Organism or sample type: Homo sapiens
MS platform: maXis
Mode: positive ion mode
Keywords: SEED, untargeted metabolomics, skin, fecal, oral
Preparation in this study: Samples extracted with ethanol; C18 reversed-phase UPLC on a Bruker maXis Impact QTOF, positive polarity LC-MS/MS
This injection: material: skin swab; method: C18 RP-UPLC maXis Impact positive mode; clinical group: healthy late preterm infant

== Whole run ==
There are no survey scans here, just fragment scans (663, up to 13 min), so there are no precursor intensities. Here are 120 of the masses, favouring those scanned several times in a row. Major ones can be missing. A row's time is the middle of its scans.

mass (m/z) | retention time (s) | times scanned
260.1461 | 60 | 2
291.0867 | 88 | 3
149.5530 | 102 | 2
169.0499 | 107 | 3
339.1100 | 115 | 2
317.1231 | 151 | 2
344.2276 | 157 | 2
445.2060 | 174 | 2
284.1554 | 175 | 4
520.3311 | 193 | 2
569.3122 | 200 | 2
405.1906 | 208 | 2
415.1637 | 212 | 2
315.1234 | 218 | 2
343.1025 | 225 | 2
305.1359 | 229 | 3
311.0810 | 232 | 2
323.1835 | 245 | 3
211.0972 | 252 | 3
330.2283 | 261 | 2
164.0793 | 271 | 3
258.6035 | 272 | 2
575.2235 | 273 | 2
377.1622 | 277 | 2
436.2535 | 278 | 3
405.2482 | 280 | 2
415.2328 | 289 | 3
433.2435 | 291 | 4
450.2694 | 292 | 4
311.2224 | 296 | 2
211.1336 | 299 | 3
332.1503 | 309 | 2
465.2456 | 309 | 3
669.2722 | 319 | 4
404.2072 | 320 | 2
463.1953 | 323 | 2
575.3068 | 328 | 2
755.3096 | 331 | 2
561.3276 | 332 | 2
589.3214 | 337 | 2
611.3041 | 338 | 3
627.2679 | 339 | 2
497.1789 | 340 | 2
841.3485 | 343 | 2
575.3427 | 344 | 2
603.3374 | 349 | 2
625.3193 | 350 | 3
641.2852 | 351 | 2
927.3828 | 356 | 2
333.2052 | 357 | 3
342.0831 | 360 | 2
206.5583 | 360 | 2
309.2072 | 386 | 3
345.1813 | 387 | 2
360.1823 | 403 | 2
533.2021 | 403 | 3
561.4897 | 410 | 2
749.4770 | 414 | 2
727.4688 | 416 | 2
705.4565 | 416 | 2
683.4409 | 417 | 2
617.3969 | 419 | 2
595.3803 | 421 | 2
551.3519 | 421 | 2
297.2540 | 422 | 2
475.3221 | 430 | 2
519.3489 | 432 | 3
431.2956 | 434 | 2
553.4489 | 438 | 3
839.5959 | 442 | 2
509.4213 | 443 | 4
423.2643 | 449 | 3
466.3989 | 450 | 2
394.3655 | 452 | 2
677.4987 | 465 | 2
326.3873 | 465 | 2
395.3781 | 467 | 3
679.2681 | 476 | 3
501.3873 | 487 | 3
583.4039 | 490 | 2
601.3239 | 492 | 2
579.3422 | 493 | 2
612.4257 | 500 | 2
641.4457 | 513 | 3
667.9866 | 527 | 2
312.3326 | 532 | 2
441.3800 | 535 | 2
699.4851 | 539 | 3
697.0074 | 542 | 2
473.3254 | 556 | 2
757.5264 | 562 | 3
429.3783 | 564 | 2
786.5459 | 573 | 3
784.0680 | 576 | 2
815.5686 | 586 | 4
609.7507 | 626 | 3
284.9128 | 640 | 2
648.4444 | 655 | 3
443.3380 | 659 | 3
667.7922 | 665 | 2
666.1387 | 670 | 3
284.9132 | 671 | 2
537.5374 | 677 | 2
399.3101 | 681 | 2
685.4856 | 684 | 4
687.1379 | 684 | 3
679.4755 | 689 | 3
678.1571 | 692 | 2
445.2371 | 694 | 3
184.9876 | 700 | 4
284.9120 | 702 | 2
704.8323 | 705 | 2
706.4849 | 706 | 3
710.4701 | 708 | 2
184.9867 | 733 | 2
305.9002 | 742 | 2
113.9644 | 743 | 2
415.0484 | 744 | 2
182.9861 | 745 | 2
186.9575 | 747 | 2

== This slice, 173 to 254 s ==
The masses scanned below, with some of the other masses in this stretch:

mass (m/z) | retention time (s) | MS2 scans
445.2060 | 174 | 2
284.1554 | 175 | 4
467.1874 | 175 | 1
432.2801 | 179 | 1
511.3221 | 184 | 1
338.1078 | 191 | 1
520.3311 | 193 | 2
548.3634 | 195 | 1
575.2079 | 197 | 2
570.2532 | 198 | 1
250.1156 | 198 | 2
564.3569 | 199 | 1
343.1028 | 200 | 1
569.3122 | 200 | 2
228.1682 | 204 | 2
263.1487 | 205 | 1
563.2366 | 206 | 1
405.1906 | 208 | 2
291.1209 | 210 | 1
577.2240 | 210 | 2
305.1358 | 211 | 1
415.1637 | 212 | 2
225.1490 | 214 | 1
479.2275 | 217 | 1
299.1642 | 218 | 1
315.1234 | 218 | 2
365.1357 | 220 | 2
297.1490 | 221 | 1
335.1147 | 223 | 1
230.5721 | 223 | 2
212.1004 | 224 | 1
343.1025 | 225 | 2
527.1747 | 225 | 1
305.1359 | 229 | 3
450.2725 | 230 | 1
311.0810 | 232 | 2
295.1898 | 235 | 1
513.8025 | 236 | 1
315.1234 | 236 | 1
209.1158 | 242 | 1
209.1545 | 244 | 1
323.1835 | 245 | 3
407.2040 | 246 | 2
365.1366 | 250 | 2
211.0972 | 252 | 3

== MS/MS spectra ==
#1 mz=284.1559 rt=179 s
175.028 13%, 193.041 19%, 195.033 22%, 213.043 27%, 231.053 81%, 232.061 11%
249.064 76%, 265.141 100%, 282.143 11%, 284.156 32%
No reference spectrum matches. No formula scored well.

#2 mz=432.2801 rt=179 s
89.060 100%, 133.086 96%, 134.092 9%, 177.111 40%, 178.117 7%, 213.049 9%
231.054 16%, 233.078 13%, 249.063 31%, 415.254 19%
[M+NH4]+ of C18H38O10, probably Nonaethylene glycol, OCCOCCOCCOCCOCCOCCOCCOCCOCCO. (p = 0.87). Class: Organooxygen compounds.
Assigned peaks:
89.060: C4H9O2+ (*CCOCCO)
133.086: C6H13O3+ (*CCOCCOCCO)
177.111: C8H17O4+ (*CCOCCOCCOCCO)
415.254: C18H39O10+ (loss of NH3)
Possible structures for C18H38O10 [M+NH4]+ (probability):
Nonaethylene glycol, OCCOCCOCCOCCOCCOCCOCCOCCOCCO, p=0.87
something else, p=0.13

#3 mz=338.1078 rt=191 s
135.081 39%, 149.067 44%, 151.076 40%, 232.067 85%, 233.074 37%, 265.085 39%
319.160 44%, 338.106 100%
Tentative composition C18H18NaO5+. The selected precursor is its M+1 isotope peak.

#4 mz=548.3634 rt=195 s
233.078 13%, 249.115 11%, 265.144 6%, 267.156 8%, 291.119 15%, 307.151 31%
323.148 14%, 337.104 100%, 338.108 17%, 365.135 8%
Ion formula C24H54NO12+; adduct and structure open. This scan alone may not settle the call. Much of the strong signal is not assigned to this ion.

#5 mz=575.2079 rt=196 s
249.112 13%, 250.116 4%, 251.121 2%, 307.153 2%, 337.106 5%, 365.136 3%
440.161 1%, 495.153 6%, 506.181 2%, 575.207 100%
Likely Lyoniside, COc1cc(C2c3c(cc(OC)c(O)c3OC)CC(CO)C2COC2OCC(O)C(O)C2O)cc(OC)c1O or a close isomer (C27H36O12, [M+Na]+). (p = 0.79).
Assigned peaks:
337.106: C18H18NaO5+
365.136: C20H22NaO5+
575.207: C27H36NaO12+ (precursor)
Possible structures for C27H36O12 [M+Na]+ (probability):
Lyoniside, COc1cc(C2c3c(cc(OC)c(O)c3OC)CC(CO)C2COC2OCC(O)C(O)C2O)cc(OC)c1O, p=0.25
COc1cc(C2c3c(cc(OC)c(OC4OCC(O)C(O)C4O)c3OC)CC(CO)C2CO)cc(OC)c1O, p=0.05
something else, p=0.70

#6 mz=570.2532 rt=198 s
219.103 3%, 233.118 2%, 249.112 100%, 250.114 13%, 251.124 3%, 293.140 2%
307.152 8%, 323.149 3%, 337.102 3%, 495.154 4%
Elutes with scan 5, and the two masses fit one molecule, C27H36O12, as [M+Na]+ there and [M+NH4]+ here. The ion is then C27H40NO12+.
Assigned peaks:
249.112: C14H17O4+

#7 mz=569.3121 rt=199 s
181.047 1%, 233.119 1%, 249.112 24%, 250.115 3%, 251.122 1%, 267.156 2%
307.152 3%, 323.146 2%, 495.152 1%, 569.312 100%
[M+Na]+ of C24H50O13, probably dodecaethylene glycol, OCCOCCOCCOCCOCCOCCOCCOCCOCCOCCOCCOCCO. Another ion of the same compound would help confirm this. (p = 0.74)

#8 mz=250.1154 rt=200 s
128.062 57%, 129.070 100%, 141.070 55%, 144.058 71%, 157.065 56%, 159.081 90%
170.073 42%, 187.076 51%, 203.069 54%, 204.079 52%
Tentative composition C14H17O4+. The selected precursor is its M+1 isotope peak. (p = 0.90)

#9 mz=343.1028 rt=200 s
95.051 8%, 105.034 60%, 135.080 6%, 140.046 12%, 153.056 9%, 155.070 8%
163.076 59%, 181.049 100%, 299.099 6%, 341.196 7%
[M+H-H2O]+ of C15H20O10; a weak lead is COc1cc(C(=O)OCC2OC(O)C(O)C(O)C2O)cc(OC)c1O or something close to it. (p = 0.51).
Assigned peaks:
95.051: C6H7O+
105.034: C7H5O+
135.080: C9H11O+
153.056: C8H9O3+
155.070: C8H11O3+
163.076: C10H11O2+
181.049: C9H9O4+
Possible structures for C15H20O10 [M+H-H2O]+ (probability):
COc1cc(C(=O)OCC2OC(O)C(O)C(O)C2O)cc(OC)c1O, p=0.30
Benzoic acid + 1O, 2MeO, O-Hex, COc1cc(C(=O)OC2OC(CO)C(O)C(O)C2O)cc(OC)c1O, p=0.08
COc1cc(C(=O)OC2C(O)OC(CO)C(O)C2O)cc(OC)c1O, p=0.05
COc1cc(C(=O)OC2C(O)C(O)OC(CO)C2O)cc(OC)c1O (in silico), p=0.04
something else, p=0.53

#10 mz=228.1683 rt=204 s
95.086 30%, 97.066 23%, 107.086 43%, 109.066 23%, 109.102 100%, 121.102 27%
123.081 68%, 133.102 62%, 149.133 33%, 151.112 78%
C13H23O3+; most likely C13H22O3 as [M+H]+. No structure assigned. The selected precursor is its M+1 isotope peak. (p = 0.74)

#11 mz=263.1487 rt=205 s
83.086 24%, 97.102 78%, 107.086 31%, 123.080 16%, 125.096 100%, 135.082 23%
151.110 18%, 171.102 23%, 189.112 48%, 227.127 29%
Likely the lipid MG 9:1;O2 (C12H22O6, [M+H]+). (p = 0.75).
Assigned peaks:
83.086: C6H11+
97.102: C7H13+
107.086: C8H11+
123.080: C8H11O+
125.096: C8H13O+
135.082: C9H11O+
151.110: C10H15O+
171.102: C9H15O3+ (loss of C3H8O3)
189.112: C9H17O4+ (loss of C3H6O2)
227.127: C12H19O4+ (loss of 2 H2O)

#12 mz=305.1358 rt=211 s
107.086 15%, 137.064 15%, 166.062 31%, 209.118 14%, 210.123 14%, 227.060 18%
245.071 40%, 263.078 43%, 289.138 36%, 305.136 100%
Tentative composition C15H22NaO5+. This scan alone may not settle the call.

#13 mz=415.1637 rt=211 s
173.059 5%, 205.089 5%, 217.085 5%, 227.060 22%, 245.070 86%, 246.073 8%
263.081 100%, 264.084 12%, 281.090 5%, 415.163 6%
Tentative composition C19H27O10+. May be an in-source fragment. Much of the strong signal is not assigned to this ion.

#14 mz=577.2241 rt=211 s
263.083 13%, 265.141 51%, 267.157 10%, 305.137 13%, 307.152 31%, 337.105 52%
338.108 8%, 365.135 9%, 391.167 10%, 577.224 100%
C27H38NaO12+; most likely C27H38O12 as [M+Na]+. No structure assigned. Another ion of the same compound would help confirm this. (p = 0.86).
Assigned peaks:
337.105: C18H18NaO5+
365.135: C20H22NaO5+
577.224: C27H38NaO12+ (precursor)

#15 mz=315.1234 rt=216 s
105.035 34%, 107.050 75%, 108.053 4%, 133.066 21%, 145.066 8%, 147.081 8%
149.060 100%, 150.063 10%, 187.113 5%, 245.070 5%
[M+H]+ of C18H18O5, probably Diethylene glycol dibenzoate, O=C(OCCOCCOC(=O)c1ccccc1)c1ccccc1. (p = 0.90). Class: Benzene and substituted derivatives.
Assigned peaks:
105.035: C7H5O+ benzoyl
107.050: C7H7O+ (*C(=O)c1ccccc1)
133.066: C9H9O+
145.066: C10H9O+
147.081: C10H11O+
149.060: C9H9O2+ (*CCOC(=O)c1ccccc1)
187.113: C13H15O+
Possible structures for C18H18O5 [M+H]+ (probability):
Diethylene glycol dibenzoate, O=C(OCCOCCOC(=O)c1ccccc1)c1ccccc1, p=0.90
something else, p=0.10

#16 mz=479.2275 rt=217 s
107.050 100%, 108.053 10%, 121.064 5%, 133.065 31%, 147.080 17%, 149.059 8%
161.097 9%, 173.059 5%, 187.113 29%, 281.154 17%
[M+H]+ of C25H34O9; a weak lead is OCC1OC(OC(CCc2ccc(O)cc2)CC(O)CCc2ccc(O)cc2)C(O)C(O)C1O or something close to it. (p = 0.51). Class: Diarylheptanoids.
Assigned peaks:
107.050: C7H7O+
121.064: C8H9O+
133.065: C9H9O+
147.080: C10H11O+
149.059: C9H9O2+
161.097: C11H13O+
173.059: C11H9O2+
187.113: C13H15O+
281.154: C19H21O2+
Possible structures for C25H34O9 [M+H]+ (probability):
OCC1OC(OC(CCc2ccc(O)cc2)CC(O)CCc2ccc(O)cc2)C(O)C(O)C1O, p=0.32
OCC1OC(OC(CCc2ccc(O)cc2)C(O)CCCc2ccc(O)cc2)C(O)C(O)C1O, p=0.04
something else, p=0.64

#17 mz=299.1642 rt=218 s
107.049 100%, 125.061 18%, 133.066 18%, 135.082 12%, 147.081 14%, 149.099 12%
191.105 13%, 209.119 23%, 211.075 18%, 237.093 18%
Ion formula C19H23O3+; adduct and structure open. This scan alone may not settle the call. (p = 0.98).
Assigned peaks:
107.049: C7H7O+
125.061: C7H9O2+
133.066: C9H9O+
135.082: C9H11O+
147.081: C10H11O+
191.105: C12H15O2+
209.119: C12H17O3+ (loss of C7H6)
211.075: C14H11O2+ (loss of C5H12O)
237.093: C16H13O2+

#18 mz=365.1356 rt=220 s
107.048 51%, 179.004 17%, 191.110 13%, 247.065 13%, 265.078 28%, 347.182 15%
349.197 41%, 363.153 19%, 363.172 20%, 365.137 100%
Tentative composition C20H22NaO5+. This scan alone may not settle the call.

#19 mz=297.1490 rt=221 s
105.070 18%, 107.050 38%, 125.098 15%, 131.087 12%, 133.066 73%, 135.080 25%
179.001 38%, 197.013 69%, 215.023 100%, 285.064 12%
Ion formula C19H21O3+; adduct and structure open. This scan alone may not settle the call. Much of the strong signal is not assigned to this ion.

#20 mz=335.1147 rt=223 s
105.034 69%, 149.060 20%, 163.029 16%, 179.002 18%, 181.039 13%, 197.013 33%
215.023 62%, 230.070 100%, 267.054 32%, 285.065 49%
Likely metal adduct ion. (p = 0.66)

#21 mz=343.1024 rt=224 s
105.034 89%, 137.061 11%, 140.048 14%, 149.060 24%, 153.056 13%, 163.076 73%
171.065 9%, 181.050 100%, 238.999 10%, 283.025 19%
[M+H-H2O]+ of C15H20O10; a weak lead is COc1cc(C(=O)OCC2OC(O)C(O)C(O)C2O)cc(OC)c1O or something close to it. This scan alone may not settle the call. (p = 0.50).
Assigned peaks:
105.034: C7H5O+
137.061: C8H9O2+
149.060: C9H9O2+
153.056: C8H9O3+
163.076: C10H11O2+
171.065: C8H11O4+
181.050: C9H9O4+
Possible structures for C15H20O10 [M+H-H2O]+ (probability):
COc1cc(C(=O)OCC2OC(O)C(O)C(O)C2O)cc(OC)c1O, p=0.24
Benzoic acid + 1O, 2MeO, O-Hex, COc1cc(C(=O)OC2OC(CO)C(O)C(O)C2O)cc(OC)c1O, p=0.07
COc1cc(C(=O)OC2C(O)OC(CO)C(O)C2O)cc(OC)c1O, p=0.04
COc1cc(C(=O)OC2C(O)C(O)OC(CO)C2O)cc(OC)c1O (in silico), p=0.03
something else, p=0.62

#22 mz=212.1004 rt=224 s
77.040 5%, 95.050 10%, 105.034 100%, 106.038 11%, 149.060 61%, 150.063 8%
[M+H]+ of C11H14O4, probably 2-(2-Hydroxyethoxy)ethyl benzoate, O=C(OCCOCCO)c1ccccc1. (p = 0.71) Class: Benzene and substituted derivatives. The selected precursor is its M+1 isotope peak.

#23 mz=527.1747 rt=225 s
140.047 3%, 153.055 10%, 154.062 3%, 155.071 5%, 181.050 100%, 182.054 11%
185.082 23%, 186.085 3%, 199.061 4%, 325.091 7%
[M+H]+ of C24H30O13; a weak lead is COc1cc(C(=O)OCC2OC(Oc3cc(OC)c(OC)c(OC)c3)C(O)C(O)C2O)cc(OC)c1O or something close to it. (p = 0.53). Class: Tannins.
Assigned peaks:
153.055: C8H9O3+
155.071: C8H11O3+
181.050: C9H9O4+
185.082: C9H13O4+
325.091: C15H17O8+
Possible structures for C24H30O13 [M+H]+ (probability):
COc1cc(C(=O)OCC2OC(Oc3cc(OC)c(OC)c(OC)c3)C(O)C(O)C2O)cc(OC)c1O, p=0.12
COc1cc(OC)c(OC2OC(COC(=O)c3cc(OC)c(O)c(OC)c3)C(O)C(O)C2O)c(OC)c1 (in silico), p=0.04
something else, p=0.84

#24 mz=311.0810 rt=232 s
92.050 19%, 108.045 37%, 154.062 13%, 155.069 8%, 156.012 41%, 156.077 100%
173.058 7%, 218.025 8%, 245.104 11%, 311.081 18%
[M+H]+ of C12H14N4O4S, probably Sulfadimethoxine, COc1cc(NS(=O)(=O)c2ccc(N)cc2)nc(OC)n1. (p = 0.79). Class: Benzene and substituted derivatives.
Assigned peaks:
92.050: C6H6N+ (*c1ccc(N)cc1)
108.045: C6H6NO+
154.062: C6H8N3O2+ (*Nc1cc(OC)nc(OC)n1)
156.012: C6H6NO2S+ (*S(=O)(=O)c1ccc(N)cc1)
156.077: C6H10N3O2+ (*Nc1cc(OC)nc(OC)n1)
218.025: C6H8N3O4S+ (*S(=O)(=O)Nc1cc(OC)nc(OC)n1)
245.104: C12H13N4O2+ (loss of H2O2S)
311.081: C12H15N4O4S+ (precursor)
Possible structures for C12H14N4O4S [M+H]+ (probability):
Sulfadimethoxine, COc1cc(NS(=O)(=O)c2ccc(N)cc2)nc(OC)n1, p=0.79
sulphamoprine, COc1cc(OC)nc(NS(=O)(=O)c2ccc(N)cc2)n1, p=0.09
Sulfadoxine, COc1ncnc(NS(=O)(=O)c2ccc(N)cc2)c1OC, p=0.05
something else, p=0.07

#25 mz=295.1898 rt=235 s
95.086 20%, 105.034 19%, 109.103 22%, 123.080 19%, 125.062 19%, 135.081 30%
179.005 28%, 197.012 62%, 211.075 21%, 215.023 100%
Tentative composition C17H27O4+.

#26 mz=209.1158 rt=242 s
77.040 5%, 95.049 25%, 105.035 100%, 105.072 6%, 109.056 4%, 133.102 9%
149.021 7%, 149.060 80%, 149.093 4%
C12H17O3+; most likely C12H16O3 as [M+H]+. No structure assigned. (p = 0.90). Class: Benzene and substituted derivatives. This scan alone may not settle the call.
Assigned peaks:
77.040: C6H5+
95.049: C6H7O+
105.035: C7H5O+
133.102: C10H13+ (loss of C2H4O3)
149.060: C9H9O2+ (loss of C3H8O)
Possible structures for C12H16O3 [M+H]+ (probability):
2-propoxyethyl benzoate, CCCOCCOC(=O)c1ccccc1, p=0.27
2-propan-2-yloxyethyl benzoate, CC(C)OCCOC(=O)c1ccccc1, p=0.07
something else, p=0.66

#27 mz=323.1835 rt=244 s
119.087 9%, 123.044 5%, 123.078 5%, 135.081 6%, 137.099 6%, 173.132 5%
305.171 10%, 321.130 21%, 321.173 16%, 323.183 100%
Tentative composition C18H27O5+. This scan alone may not settle the call.

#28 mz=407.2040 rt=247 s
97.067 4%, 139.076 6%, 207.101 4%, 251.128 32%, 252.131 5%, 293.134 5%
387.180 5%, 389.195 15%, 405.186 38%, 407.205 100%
Tentative composition C22H31O7+. This scan alone may not settle the call. (p = 0.78).
Assigned peaks:
97.067: C6H9O+
139.076: C8H11O2+
207.101: C12H15O3+
251.128: C14H19O4+
389.195: C22H29O6+ (loss of H2O)
407.205: C22H31O7+ (precursor)

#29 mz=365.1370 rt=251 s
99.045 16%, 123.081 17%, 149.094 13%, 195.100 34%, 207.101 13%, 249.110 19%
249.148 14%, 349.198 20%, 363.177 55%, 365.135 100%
C20H22NaO5+; most likely C20H22O5 as [M+Na]+. No structure assigned. (p = 0.84). Class: Benzene and substituted derivatives. This scan alone may not settle the call.
Assigned peaks:
99.045: C5H7O2+
123.081: C8H11O+
149.094: C8H14NaO+
195.100: C9H16NaO3+
365.135: C20H22NaO5+ (precursor)
Possible structures for C20H22O5 [M+Na]+ (probability):
Di(propylene glycol) dibenzoate, CC(COCC(C)OC(=O)c1ccccc1)OC(=O)c1ccccc1, p=0.23
2-(2-benzoyloxypropoxy)propyl benzoate, CC(COC(=O)c1ccccc1)OCC(C)OC(=O)c1ccccc1, p=0.16
3-(3-benzoyloxypropoxy)propyl benzoate, O=C(OCCCOCCCOC(=O)c1ccccc1)c1ccccc1, p=0.12
2-(1-benzoyloxypropan-2-yloxy)propyl benzoate, CC(COC(=O)c1ccccc1)OC(C)COC(=O)c1ccccc1, p=0.05
something else, p=0.44

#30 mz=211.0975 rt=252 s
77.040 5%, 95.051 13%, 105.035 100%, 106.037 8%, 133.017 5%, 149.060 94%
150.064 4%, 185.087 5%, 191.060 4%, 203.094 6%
[M+H]+ of C11H14O4, probably 2-(2-Hydroxyethoxy)ethyl benzoate, O=C(OCCOCCO)c1ccccc1. (p = 0.75). Class: Benzene and substituted derivatives.
Assigned peaks:
77.040: C6H5+ phenyl
95.051: C6H7O+
105.035: C7H5O+ benzoyl
149.060: C9H9O2+ (*CCOC(=O)c1ccccc1)
Possible structures for C11H14O4 [M+H]+ (probability):
2-(2-Hydroxyethoxy)ethyl benzoate, O=C(OCCOCCO)c1ccccc1, p=0.75
something else, p=0.25

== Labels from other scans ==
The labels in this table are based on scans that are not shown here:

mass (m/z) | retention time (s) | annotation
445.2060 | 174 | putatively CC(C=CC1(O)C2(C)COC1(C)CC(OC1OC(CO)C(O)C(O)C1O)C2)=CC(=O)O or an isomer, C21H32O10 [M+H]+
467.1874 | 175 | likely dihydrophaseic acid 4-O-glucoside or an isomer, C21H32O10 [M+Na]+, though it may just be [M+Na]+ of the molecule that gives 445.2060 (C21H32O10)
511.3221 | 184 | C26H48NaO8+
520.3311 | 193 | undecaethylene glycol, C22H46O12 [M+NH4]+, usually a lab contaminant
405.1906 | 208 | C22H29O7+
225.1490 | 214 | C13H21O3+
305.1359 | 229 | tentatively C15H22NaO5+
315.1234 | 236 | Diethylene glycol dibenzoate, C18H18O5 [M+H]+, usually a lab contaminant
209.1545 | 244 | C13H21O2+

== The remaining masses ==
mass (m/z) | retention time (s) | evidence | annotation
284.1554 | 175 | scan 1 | unassigned
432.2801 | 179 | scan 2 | likely Nonaethylene glycol, C18H38O10 [M+NH4]+, usually a lab contaminant
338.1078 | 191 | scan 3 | perhaps an isotope peak of C18H18NaO5+
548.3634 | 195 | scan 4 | probably C24H54NO12+ (the spectrum may be mixed)
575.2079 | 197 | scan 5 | likely Lyoniside or an isomer, C27H36O12 [M+Na]+
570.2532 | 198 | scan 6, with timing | probably [M+NH4]+ of the molecule that gives 575.2079 (likely Lyoniside or an isomer)
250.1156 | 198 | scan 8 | perhaps an isotope peak of C14H17O4+
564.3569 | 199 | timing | probably [M+NH4]+ of the molecule that gives 569.3122 (likely dodecaethylene glycol), usually a lab contaminant
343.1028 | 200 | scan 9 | tentatively COc1cc(C(=O)OCC2OC(O)C(O)C(O)C2O)cc(OC)c1O or an isomer, C15H20O10 [M+H-H2O]+
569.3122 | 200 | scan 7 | likely dodecaethylene glycol, C24H50O13 [M+Na]+, usually a lab contaminant
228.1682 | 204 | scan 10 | perhaps an isotope peak of C13H23O3+
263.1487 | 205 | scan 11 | likely MG 9:1;O2, C12H22O6 [M+H]+
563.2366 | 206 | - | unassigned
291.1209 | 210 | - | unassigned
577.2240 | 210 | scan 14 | probably C27H38O12 [M+Na]+
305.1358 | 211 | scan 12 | tentatively C15H22NaO5+
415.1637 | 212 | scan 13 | tentatively C19H27O10+ (the spectrum may be mixed)
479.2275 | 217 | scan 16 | tentatively OCC1OC(OC(CCc2ccc(O)cc2)CC(O)CCc2ccc(O)cc2)C(O)C(O)C1O or an isomer, C25H34O9 [M+H]+
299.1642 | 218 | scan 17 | probably C19H23O3+
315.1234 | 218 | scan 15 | likely Diethylene glycol dibenzoate, C18H18O5 [M+H]+, usually a lab contaminant
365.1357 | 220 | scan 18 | tentatively C20H22NaO5+
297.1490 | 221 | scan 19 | probably C19H21O3+ (the spectrum may be mixed)
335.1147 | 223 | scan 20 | probably a metal adduct ion
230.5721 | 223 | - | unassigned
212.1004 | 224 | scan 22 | perhaps an isotope peak of C11H15O4+
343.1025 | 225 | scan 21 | tentatively COc1cc(C(=O)OCC2OC(O)C(O)C(O)C2O)cc(OC)c1O or an isomer, C15H20O10 [M+H-H2O]+
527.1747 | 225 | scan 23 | tentatively COc1cc(C(=O)OCC2OC(Oc3cc(OC)c(OC)c(OC)c3)C(O)C(O)C2O)cc(OC)c1O or an isomer, C24H30O13 [M+H]+
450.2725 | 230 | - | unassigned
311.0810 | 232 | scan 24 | likely Sulfadimethoxine, C12H14N4O4S [M+H]+, often an added standard
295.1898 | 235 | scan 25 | tentatively C17H27O4+
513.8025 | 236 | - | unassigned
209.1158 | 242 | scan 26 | probably C12H16O3 [M+H]+
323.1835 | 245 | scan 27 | tentatively C18H27O5+
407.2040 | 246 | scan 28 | tentatively C22H31O7+
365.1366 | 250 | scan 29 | probably C20H22O5 [M+Na]+
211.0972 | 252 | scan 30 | likely 2-(2-Hydroxyethoxy)ethyl benzoate, C11H14O4 [M+H]+, usually a lab contaminant

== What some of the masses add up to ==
- At 197 s, 2 masses probably come from one molecule, likely Lyoniside or an isomer (C27H36O12): 575.2079 [M+Na]+ and 570.2532 [M+NH4]+.
- At 200 s, 2 masses probably come from one molecule, likely dodecaethylene glycol (C24H50O13), usually a lab contaminant: 569.3122 [M+Na]+ and 564.3569 [M+NH4]+.